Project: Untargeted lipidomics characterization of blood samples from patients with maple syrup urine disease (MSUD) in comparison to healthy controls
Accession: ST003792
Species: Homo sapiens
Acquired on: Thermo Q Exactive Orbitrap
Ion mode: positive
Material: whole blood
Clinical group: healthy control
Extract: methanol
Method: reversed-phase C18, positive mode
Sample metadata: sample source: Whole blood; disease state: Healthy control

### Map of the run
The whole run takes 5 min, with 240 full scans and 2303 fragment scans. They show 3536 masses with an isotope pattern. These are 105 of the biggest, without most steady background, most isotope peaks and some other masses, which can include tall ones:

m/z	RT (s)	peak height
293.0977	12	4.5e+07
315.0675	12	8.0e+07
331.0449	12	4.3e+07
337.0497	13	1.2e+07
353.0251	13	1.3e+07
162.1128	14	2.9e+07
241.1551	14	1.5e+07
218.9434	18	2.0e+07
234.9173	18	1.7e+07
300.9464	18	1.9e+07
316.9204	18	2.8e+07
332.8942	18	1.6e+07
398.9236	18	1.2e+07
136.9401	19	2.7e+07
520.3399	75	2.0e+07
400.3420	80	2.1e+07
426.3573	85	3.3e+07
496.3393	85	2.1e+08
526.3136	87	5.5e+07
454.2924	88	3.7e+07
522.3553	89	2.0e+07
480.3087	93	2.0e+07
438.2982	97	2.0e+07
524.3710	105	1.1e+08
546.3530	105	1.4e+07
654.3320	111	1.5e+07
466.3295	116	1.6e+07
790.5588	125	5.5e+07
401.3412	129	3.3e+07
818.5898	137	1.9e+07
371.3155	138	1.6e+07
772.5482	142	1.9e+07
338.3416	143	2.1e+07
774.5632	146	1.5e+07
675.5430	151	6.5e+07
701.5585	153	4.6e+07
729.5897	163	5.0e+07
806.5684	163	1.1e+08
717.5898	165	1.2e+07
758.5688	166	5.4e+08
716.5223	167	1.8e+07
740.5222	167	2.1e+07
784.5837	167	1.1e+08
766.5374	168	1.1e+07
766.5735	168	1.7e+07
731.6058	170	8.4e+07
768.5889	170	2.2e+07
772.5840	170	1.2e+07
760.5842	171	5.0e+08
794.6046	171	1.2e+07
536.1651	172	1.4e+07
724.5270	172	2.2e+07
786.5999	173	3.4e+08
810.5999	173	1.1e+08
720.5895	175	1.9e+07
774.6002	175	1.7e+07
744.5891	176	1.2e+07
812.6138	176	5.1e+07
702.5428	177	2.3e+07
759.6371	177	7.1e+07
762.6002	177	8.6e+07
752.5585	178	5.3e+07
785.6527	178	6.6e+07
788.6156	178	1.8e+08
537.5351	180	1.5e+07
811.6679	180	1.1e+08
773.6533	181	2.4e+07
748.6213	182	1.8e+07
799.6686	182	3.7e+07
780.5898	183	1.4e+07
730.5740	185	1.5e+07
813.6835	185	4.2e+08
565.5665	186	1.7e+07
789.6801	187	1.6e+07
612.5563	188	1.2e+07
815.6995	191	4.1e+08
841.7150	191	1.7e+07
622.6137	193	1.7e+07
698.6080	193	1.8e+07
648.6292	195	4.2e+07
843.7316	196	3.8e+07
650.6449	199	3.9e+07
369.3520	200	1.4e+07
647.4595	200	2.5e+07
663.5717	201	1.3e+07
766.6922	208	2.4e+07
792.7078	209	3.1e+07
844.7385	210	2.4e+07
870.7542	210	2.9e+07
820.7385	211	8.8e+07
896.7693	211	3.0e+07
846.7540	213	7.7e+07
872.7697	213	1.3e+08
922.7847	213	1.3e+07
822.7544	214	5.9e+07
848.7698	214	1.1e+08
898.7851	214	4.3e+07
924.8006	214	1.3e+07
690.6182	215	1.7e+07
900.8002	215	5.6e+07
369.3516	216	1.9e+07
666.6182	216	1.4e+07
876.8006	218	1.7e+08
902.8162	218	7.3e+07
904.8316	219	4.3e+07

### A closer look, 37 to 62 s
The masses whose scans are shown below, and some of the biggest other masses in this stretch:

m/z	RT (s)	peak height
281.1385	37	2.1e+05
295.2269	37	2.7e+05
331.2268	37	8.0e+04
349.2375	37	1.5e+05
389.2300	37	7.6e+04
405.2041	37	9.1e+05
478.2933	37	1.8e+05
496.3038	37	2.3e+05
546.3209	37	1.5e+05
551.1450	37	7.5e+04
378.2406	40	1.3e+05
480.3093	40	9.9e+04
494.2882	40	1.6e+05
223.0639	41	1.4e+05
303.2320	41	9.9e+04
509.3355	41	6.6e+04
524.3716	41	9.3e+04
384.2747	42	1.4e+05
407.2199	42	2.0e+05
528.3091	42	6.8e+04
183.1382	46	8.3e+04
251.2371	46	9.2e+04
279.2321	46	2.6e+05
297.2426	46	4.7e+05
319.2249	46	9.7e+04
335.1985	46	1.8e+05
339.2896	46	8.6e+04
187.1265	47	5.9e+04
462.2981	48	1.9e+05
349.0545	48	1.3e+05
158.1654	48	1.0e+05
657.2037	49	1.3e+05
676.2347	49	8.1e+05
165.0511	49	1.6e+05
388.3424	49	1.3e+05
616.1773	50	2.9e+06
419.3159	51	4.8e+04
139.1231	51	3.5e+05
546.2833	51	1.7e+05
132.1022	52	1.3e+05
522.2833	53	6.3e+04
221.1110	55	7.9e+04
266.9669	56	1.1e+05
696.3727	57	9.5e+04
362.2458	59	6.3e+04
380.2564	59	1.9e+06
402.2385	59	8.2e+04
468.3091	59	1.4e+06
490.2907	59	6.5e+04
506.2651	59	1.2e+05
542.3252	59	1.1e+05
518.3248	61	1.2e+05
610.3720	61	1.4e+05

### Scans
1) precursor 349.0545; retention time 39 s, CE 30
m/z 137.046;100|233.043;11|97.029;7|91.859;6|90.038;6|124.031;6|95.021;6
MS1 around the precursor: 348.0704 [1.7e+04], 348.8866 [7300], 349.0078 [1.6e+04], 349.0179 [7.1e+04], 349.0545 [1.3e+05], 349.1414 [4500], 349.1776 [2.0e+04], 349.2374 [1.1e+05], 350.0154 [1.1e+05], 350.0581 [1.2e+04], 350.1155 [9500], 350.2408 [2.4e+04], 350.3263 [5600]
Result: Likely Inosine-5'-monophosphate, O=c1nc[nH]c2c1ncn2C1OC(COP(=O)(O)O)C(O)C1O or a close isomer (C10H13N4O8P, [M+H]+). The spectrum may be mixed.
Possible structures for C10H13N4O8P [M+H]+ (probability):
- Inosine-5'-monophosphate, O=c1nc[nH]c2c1ncn2C1OC(COP(=O)(O)O)C(O)C1O: 32%
- Inosine 2'-phosphate, O=c1nc[nH]c2c1ncn2C1OC(CO)C(O)C1OP(=O)(O)O: 3%
- O=P(O)(O)OCC1OC(n2cnc3nc(O)ncc32)C(O)C1O: 3%
- something else: 62%

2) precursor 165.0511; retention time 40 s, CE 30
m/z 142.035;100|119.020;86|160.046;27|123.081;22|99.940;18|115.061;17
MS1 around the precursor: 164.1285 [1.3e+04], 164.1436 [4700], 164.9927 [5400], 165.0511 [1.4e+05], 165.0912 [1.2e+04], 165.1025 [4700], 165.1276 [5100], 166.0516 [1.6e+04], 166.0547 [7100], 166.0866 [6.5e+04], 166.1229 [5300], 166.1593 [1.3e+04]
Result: Likely magnesium adduct ion: MgC6H9N2O2+.

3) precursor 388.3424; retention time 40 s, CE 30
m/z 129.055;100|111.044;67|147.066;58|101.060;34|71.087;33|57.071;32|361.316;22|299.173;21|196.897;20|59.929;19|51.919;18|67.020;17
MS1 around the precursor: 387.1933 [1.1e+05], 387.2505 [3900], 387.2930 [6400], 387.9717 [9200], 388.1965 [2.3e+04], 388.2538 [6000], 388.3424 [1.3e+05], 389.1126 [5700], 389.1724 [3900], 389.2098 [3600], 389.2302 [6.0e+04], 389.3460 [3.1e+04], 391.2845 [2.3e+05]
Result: Fragment formulas: 147.066 C6H11O4+, 129.055 C6H9O3+, 111.044 C6H7O2+, 101.060 C5H9O2+. [M+NH4]+ of C22H42O4, probably Di(2-ethylhexyl) adipate, CCCCC(CC)COC(=O)CCCCC(=O)OCC(CC)CCCC. Class: Fatty Acyls.
Possible structures for C22H42O4 [M+NH4]+ (probability):
- Di(2-ethylhexyl) adipate, CCCCC(CC)COC(=O)CCCCC(=O)OCC(CC)CCCC: 89%
- something else: 11%

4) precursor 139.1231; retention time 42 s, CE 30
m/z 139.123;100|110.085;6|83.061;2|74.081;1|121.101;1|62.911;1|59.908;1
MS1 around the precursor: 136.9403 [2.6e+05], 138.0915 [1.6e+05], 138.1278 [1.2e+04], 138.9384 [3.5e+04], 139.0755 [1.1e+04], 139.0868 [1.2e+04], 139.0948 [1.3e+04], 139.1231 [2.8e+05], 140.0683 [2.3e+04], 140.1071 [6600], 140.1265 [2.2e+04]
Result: Composition C8H15N2+; not identified further.

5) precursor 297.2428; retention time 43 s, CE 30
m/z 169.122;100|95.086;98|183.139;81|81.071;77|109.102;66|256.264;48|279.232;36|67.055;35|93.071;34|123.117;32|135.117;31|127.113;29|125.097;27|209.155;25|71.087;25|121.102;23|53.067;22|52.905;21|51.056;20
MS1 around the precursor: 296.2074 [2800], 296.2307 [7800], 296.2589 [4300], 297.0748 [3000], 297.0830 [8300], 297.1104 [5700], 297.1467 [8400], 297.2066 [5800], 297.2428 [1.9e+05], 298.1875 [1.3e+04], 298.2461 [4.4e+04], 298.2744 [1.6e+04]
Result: Fragments: 183.139 C11H19O2+, 169.122 C10H17O2+, 95.086 C7H11+, 81.071 C6H9+. Composition C18H33O3+; not identified further.

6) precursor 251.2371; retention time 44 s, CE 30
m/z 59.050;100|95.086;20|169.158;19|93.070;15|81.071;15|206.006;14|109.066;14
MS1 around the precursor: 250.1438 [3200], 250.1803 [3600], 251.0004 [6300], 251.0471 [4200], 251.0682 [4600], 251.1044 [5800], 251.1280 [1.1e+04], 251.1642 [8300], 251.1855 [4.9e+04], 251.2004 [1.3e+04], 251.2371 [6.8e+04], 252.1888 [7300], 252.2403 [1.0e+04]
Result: Best ion formula, uncertain: C17H31O+. The spectrum may be mixed.
Possible structures for C17H30O [M+H]+ (probability):
- CCC(O)C1C2CCC3C2C(C)(C)CCCC31C: 17%
- CC(C)(O)C1CCCC2C3CCCCC3CCC21: 7%
- 1,3-bis(2,3-dimethylcyclopentyl)propan-2-one, CC1CCC(CC(=O)CC2CCC(C)C2C)C1C: 4%
- 2-[(1E,3E)-cyclotetradeca-1,3-dien-1-yl]propan-2-ol, CC(C)(O)C1=CC=CCCCCCCCCCC1: 3%
- something else: 69%

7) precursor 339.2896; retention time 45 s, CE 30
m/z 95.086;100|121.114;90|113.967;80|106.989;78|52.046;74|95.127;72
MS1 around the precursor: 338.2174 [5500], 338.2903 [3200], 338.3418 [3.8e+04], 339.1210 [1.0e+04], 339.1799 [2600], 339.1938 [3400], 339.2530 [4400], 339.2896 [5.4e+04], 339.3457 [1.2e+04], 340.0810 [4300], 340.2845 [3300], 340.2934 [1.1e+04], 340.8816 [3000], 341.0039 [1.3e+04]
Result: Best ion formula, uncertain: C21H39O3+. Possibly formed in the source. Much of the strong signal is not assigned to this ion.

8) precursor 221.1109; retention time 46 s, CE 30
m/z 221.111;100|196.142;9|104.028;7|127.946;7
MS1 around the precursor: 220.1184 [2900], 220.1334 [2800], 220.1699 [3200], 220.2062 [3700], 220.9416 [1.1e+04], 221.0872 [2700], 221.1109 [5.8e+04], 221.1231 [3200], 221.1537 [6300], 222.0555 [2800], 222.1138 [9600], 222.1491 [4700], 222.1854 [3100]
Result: Best ion formula, uncertain: C12H17N2S+. A better scan would help confirm this.

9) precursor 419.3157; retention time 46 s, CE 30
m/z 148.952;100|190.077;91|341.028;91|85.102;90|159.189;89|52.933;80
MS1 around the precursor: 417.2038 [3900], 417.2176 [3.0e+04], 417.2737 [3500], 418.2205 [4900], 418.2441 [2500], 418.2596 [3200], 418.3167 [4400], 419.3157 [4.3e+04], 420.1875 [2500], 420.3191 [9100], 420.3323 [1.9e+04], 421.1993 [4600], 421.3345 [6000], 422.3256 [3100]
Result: Best ion formula, uncertain: C26H43O4+. Much of the strong signal is not assigned to this ion.

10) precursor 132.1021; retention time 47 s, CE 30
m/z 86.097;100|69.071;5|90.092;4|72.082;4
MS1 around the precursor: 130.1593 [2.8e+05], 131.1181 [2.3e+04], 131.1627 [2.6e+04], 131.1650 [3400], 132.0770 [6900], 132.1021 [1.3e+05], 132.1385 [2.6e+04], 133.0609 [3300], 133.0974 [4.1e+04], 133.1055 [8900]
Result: Peaks explained: 90.092 C4H12NO+, 86.097 C5H12N+, 72.082 C4H10N+, 69.071 C5H9+. C6H14NO2+; most likely C6H13NO2 as [M+H]+. No structure assigned. Class: Carboxylic acids and derivatives.
Possible structures for C6H13NO2 [M+H]+ (probability):
- Leucine, CC(C)CC(N)C(=O)O: 27%
- Isoleucine, CCC(C)C(N)C(=O)O: 15%
- something else: 58%

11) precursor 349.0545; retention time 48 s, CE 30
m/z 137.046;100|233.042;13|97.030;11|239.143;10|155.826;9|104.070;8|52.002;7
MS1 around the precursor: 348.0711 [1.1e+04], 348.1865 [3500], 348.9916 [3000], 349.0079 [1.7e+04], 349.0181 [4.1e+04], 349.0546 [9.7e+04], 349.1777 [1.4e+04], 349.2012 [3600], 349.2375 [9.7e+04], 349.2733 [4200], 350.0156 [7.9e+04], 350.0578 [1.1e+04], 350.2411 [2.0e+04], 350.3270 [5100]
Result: Likely Inosine-5'-monophosphate, O=c1nc[nH]c2c1ncn2C1OC(COP(=O)(O)O)C(O)C1O or a close isomer (C10H13N4O8P, [M+H]+). The spectrum may be mixed.
Possible structures for C10H13N4O8P [M+H]+ (probability):
- Inosine-5'-monophosphate, O=c1nc[nH]c2c1ncn2C1OC(COP(=O)(O)O)C(O)C1O: 31%
- Inosine 2'-phosphate, O=c1nc[nH]c2c1ncn2C1OC(CO)C(O)C1OP(=O)(O)O: 3%
- O=P(O)(O)OCC1OC(n2cnc3nc(O)ncc32)C(O)C1O: 3%
- something else: 63%

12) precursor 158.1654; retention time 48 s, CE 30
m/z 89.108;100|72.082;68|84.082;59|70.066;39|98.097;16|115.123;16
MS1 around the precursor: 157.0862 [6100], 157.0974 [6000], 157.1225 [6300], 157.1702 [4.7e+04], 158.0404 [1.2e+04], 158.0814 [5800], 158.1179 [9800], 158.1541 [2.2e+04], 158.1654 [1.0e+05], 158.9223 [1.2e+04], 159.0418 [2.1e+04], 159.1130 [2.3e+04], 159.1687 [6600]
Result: Fragments: 89.108 C4H13N2+, 84.082 C5H10N+, 72.082 C4H10N+. C8H20N3+; most likely C8H19N3 as [M+H]+. No structure assigned. Class: Organonitrogen compounds.
Possible structures for C8H19N3 [M+H]+ (probability):
- NCC=CCNCCCCN (in silico): 15%
- CNCCCNCC=CCN (in silico): 3%
- something else: 82%

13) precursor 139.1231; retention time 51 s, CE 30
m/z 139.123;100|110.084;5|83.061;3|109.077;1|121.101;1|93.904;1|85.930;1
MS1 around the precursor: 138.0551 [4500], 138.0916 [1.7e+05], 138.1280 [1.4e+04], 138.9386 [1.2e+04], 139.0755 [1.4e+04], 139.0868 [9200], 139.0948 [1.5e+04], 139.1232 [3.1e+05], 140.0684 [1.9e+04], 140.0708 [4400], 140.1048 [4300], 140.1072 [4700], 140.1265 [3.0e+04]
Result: C8H15N2+; most likely C8H14N2 as [M+H]+. No structure assigned.

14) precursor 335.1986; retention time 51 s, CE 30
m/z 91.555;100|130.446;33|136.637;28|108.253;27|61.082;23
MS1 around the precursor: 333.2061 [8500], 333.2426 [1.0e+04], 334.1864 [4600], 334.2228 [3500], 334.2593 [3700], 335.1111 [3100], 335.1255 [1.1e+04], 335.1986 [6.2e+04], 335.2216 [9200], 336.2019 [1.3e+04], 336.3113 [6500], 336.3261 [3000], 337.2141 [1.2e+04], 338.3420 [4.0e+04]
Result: Appears at about the same time as scan 5, and the two masses fit one molecule, C18H32O3, as [M+H]+ there and [M+K]+ here. The ion is then C18H32KO3+.

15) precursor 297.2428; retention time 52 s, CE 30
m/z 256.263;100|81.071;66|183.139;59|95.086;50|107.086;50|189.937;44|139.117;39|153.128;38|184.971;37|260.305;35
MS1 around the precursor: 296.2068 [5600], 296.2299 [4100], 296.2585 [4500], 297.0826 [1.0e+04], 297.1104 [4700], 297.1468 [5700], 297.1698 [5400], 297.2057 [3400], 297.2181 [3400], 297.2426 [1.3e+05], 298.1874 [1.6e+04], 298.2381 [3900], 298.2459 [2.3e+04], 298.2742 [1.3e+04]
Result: Fragment formulas: 183.139 C11H19O2+, 153.128 C10H17O+, 107.086 C8H11+, 95.086 C7H11+, 81.071 C6H9+. C18H33O3+; most likely C18H32O3 as [M+H]+. No structure assigned.

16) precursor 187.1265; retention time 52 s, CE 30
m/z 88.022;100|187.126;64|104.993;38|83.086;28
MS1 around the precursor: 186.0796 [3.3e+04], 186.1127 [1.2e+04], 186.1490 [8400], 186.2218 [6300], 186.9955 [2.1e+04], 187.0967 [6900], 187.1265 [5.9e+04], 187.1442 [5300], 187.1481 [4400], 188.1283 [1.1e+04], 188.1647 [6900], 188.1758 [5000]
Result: Assigned product ions: 88.022 C3H6NS+, 83.086 C6H11+. Tentatively 3-cyclohexyl-1,1-dimethylthiourea, CN(C)C(=S)NC1CCCCC1 or a related isomer (C9H18N2S, [M+H]+).
Possible structures for C9H18N2S [M+H]+ (probability):
- 3-cyclohexyl-1,1-dimethylthiourea, CN(C)C(=S)NC1CCCCC1: 46%
- something else: 54%

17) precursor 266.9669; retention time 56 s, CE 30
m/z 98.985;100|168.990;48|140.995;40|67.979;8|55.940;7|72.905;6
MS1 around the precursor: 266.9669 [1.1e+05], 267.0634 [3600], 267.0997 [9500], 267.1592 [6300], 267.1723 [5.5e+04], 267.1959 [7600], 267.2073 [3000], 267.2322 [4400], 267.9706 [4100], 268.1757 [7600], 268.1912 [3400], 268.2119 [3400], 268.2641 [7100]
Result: Peaks explained: 168.990 C3H6O6P+, 140.995 C2H6O5P+, 98.985 H4O4P+. [M+H]+ of C3H8O10P2; best candidate, uncertain: 2,3-Bisphosphoglyceric acid, O=C(O)C(COP(=O)(O)O)OP(=O)(O)O. Class: Organic phosphonic acids and derivatives.
Possible structures for C3H8O10P2 [M+H]+ (probability):
- 2,3-Bisphosphoglyceric acid, O=C(O)C(COP(=O)(O)O)OP(=O)(O)O: 64%
- 1,3-Bisphosphoglyceric acid, O=C(OP(=O)(O)O)C(O)COP(=O)(O)O: 9%
- (1,2-dihydroxy-3-oxo-3-phosphonooxypropyl)phosphonic acid, O=C(OP(=O)(O)O)C(O)C(O)P(=O)(O)O: 3%
- something else: 24%

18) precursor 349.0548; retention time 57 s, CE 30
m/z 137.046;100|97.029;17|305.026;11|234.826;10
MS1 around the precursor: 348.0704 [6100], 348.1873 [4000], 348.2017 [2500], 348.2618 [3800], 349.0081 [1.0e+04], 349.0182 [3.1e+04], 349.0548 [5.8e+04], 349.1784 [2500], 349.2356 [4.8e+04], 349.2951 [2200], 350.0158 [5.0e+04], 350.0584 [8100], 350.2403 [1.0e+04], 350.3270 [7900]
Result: [M+H]+ of C10H13N4O8P, probably Inosine-5'-monophosphate, O=c1nc[nH]c2c1ncn2C1OC(COP(=O)(O)O)C(O)C1O. Class: Purine nucleotides. The spectrum may be mixed.
Possible structures for C10H13N4O8P [M+H]+ (probability):
- Inosine-5'-monophosphate, O=c1nc[nH]c2c1ncn2C1OC(COP(=O)(O)O)C(O)C1O: 87%
- something else: 13%

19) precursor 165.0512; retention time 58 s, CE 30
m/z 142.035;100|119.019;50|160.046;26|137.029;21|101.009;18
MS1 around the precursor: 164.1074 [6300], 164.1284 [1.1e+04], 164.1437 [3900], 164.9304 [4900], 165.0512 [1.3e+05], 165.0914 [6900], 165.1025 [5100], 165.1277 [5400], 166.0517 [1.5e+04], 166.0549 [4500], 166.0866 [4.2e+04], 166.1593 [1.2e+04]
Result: Likely magnesium adduct ion: MgC6H9N2O2+.

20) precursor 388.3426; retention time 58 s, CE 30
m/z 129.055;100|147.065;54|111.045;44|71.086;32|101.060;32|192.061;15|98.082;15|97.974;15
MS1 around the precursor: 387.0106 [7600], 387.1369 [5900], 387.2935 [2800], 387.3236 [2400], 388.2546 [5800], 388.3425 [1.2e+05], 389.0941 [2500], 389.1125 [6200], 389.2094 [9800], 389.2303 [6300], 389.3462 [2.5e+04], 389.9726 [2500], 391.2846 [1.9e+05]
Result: Fragment formulas: 147.065 C6H11O4+, 129.055 C6H9O3+, 111.045 C6H7O2+, 101.060 C5H9O2+, 71.086 C5H11+. Composition C22H46NO4+; not identified further. Class: Fatty Acyls.

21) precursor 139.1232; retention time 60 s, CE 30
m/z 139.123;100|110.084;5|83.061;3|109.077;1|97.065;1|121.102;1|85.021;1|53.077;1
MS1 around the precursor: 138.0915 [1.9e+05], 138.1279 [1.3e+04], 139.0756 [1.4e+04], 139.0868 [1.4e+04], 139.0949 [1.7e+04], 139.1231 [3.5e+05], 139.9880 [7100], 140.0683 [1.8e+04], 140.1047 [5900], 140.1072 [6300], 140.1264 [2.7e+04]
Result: Fragments: 109.077 C6H9N2+, 83.061 C4H7N2+. C8H15N2+; most likely C8H14N2 as [M+H]+. No structure assigned.

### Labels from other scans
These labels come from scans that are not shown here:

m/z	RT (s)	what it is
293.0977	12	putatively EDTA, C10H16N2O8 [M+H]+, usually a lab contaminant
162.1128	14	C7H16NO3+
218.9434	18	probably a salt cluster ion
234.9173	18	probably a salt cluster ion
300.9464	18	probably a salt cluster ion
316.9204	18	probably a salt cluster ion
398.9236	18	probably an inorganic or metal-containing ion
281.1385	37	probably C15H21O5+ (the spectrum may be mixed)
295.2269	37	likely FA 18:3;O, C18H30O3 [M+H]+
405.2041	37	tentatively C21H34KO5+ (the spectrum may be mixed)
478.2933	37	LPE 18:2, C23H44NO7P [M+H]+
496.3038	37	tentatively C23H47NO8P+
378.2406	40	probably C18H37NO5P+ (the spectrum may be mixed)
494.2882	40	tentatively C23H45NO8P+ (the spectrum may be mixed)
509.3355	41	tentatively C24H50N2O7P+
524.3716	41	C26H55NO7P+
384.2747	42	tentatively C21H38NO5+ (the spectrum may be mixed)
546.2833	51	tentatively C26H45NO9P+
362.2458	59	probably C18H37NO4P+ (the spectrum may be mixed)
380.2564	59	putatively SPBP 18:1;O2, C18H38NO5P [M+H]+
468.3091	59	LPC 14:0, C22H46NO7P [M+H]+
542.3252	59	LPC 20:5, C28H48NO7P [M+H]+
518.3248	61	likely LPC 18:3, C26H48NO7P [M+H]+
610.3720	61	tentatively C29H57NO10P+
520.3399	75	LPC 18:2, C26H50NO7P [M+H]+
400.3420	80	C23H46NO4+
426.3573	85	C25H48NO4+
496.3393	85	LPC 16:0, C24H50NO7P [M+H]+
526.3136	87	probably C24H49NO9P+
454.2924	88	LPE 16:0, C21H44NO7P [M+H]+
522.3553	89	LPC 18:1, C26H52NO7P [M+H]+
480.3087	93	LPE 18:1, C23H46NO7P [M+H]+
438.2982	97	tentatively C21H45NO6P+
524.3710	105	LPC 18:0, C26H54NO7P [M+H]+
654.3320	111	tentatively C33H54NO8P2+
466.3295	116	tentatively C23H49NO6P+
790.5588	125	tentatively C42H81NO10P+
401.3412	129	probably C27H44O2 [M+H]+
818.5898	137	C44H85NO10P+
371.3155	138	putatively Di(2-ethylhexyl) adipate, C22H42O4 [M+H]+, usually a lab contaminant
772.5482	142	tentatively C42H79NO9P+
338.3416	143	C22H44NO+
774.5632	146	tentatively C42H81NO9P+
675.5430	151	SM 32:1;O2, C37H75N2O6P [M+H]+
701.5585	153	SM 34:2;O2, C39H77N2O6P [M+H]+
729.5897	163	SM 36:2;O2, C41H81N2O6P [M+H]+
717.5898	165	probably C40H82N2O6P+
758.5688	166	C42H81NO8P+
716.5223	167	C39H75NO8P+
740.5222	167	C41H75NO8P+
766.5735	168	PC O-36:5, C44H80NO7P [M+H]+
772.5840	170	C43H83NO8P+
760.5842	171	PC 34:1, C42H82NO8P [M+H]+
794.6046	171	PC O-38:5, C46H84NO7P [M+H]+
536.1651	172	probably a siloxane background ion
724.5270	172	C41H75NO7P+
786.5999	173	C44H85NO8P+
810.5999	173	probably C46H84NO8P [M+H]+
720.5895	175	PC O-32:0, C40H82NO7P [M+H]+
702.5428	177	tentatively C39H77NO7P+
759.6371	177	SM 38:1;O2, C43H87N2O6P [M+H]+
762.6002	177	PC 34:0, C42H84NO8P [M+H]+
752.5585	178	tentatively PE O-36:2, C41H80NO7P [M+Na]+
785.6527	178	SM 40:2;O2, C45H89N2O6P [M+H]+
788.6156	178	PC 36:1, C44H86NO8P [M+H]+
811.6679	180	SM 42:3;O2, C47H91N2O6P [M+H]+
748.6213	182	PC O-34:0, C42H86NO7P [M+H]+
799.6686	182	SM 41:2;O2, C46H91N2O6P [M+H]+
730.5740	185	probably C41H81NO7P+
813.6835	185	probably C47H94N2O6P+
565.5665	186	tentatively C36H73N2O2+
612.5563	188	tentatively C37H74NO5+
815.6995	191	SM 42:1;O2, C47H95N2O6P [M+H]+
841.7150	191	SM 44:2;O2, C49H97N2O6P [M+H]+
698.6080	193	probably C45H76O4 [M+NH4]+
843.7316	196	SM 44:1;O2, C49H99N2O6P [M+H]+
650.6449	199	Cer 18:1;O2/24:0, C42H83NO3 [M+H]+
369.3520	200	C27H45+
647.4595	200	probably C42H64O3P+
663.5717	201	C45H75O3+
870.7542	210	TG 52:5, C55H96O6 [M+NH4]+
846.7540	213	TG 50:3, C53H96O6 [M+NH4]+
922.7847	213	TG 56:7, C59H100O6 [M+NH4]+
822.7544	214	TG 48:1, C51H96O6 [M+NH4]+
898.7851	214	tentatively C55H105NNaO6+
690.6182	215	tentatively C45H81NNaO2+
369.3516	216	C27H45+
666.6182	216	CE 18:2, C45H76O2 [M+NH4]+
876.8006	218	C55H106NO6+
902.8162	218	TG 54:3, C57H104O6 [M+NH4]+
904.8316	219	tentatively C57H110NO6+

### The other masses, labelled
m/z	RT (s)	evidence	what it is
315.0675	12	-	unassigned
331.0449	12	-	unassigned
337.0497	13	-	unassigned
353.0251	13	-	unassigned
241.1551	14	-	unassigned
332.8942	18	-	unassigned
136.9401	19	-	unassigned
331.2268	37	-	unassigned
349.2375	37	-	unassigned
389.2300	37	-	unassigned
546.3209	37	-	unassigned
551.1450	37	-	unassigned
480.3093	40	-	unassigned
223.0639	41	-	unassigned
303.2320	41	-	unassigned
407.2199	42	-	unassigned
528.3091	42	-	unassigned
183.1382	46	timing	probably an in-source fragment of the molecule that gives 297.2426 (C18H32O3)
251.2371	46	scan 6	tentatively C17H31O+ (the spectrum may be mixed)
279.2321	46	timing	probably [M+H-H2O]+ of the molecule that gives 297.2426 (C18H32O3)
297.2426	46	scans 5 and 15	probably C18H32O3 [M+H]+
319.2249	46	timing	probably [M+Na]+ of the molecule that gives 297.2426 (C18H32O3)
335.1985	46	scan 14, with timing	probably [M+K]+ of the molecule that gives 297.2426 (C18H32O3)
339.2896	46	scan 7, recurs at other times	tentatively C21H39O3+ (the spectrum may be mixed) (perhaps background, or a peak's tail)
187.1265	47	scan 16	tentatively 3-cyclohexyl-1,1-dimethylthiourea or an isomer, C9H18N2S [M+H]+
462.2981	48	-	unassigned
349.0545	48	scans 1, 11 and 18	likely Inosine-5'-monophosphate or an isomer, C10H13N4O8P [M+H]+ (the spectrum may be mixed)
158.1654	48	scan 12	probably C8H19N3 [M+H]+
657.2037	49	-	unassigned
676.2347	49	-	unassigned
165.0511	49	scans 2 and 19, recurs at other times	probably a magnesium adduct ion (perhaps background, or a peak's tail)
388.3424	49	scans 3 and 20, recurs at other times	likely Di(2-ethylhexyl) adipate, C22H42O4 [M+NH4]+, usually a lab contaminant (perhaps background, or a peak's tail)
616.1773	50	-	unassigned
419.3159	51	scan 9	tentatively C26H43O4+ (the spectrum may be mixed)
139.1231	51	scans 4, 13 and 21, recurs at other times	probably C8H14N2 [M+H]+ (perhaps background, or a peak's tail)
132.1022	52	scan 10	probably C6H13NO2 [M+H]+
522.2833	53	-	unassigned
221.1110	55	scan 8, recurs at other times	tentatively C12H17N2S+ (perhaps background, or a peak's tail)
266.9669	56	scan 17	tentatively 2,3-Bisphosphoglyceric acid, C3H8O10P2 [M+H]+
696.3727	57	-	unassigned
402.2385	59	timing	probably [M+Na]+ of the molecule that gives 380.2564 (putatively SPBP 18:1;O2)
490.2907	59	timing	probably [M+Na]+ of the molecule that gives 468.3091 (LPC 14:0)
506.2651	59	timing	probably [M+K]+ of the molecule that gives 468.3091 (LPC 14:0)
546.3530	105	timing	probably [M+Na]+ of the molecule that gives 524.3710 (LPC 18:0)
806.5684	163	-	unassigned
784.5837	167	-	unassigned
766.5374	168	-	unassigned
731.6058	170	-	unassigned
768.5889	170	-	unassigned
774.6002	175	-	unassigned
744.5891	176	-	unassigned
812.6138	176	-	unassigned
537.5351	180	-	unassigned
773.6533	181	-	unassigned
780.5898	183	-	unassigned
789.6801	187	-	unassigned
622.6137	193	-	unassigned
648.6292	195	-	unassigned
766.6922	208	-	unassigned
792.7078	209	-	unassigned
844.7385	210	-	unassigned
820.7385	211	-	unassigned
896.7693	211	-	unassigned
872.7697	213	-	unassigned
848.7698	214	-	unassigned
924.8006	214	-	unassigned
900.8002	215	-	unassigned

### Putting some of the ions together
- At 46 s, 5 masses probably come from one molecule, C18H32O3: 297.2426 [M+H]+, 319.2249 [M+Na]+, 335.1985 [M+K]+, 279.2321 [M+H-H2O]+ and 183.1382 fragment.
- At 59 s, 2 masses probably come from one molecule, putatively SPBP 18:1;O2 (C18H38NO5P): 380.2564 [M+H]+ and 402.2385 [M+Na]+.
- At 59 s, 3 masses probably come from one molecule, LPC 14:0 (C22H46NO7P): 468.3091 [M+H]+, 490.2907 [M+Na]+ and 506.2651 [M+K]+.
- At 105 s, 2 masses probably come from one molecule, LPC 18:0 (C26H54NO7P): 524.3710 [M+H]+ and 546.3530 [M+Na]+.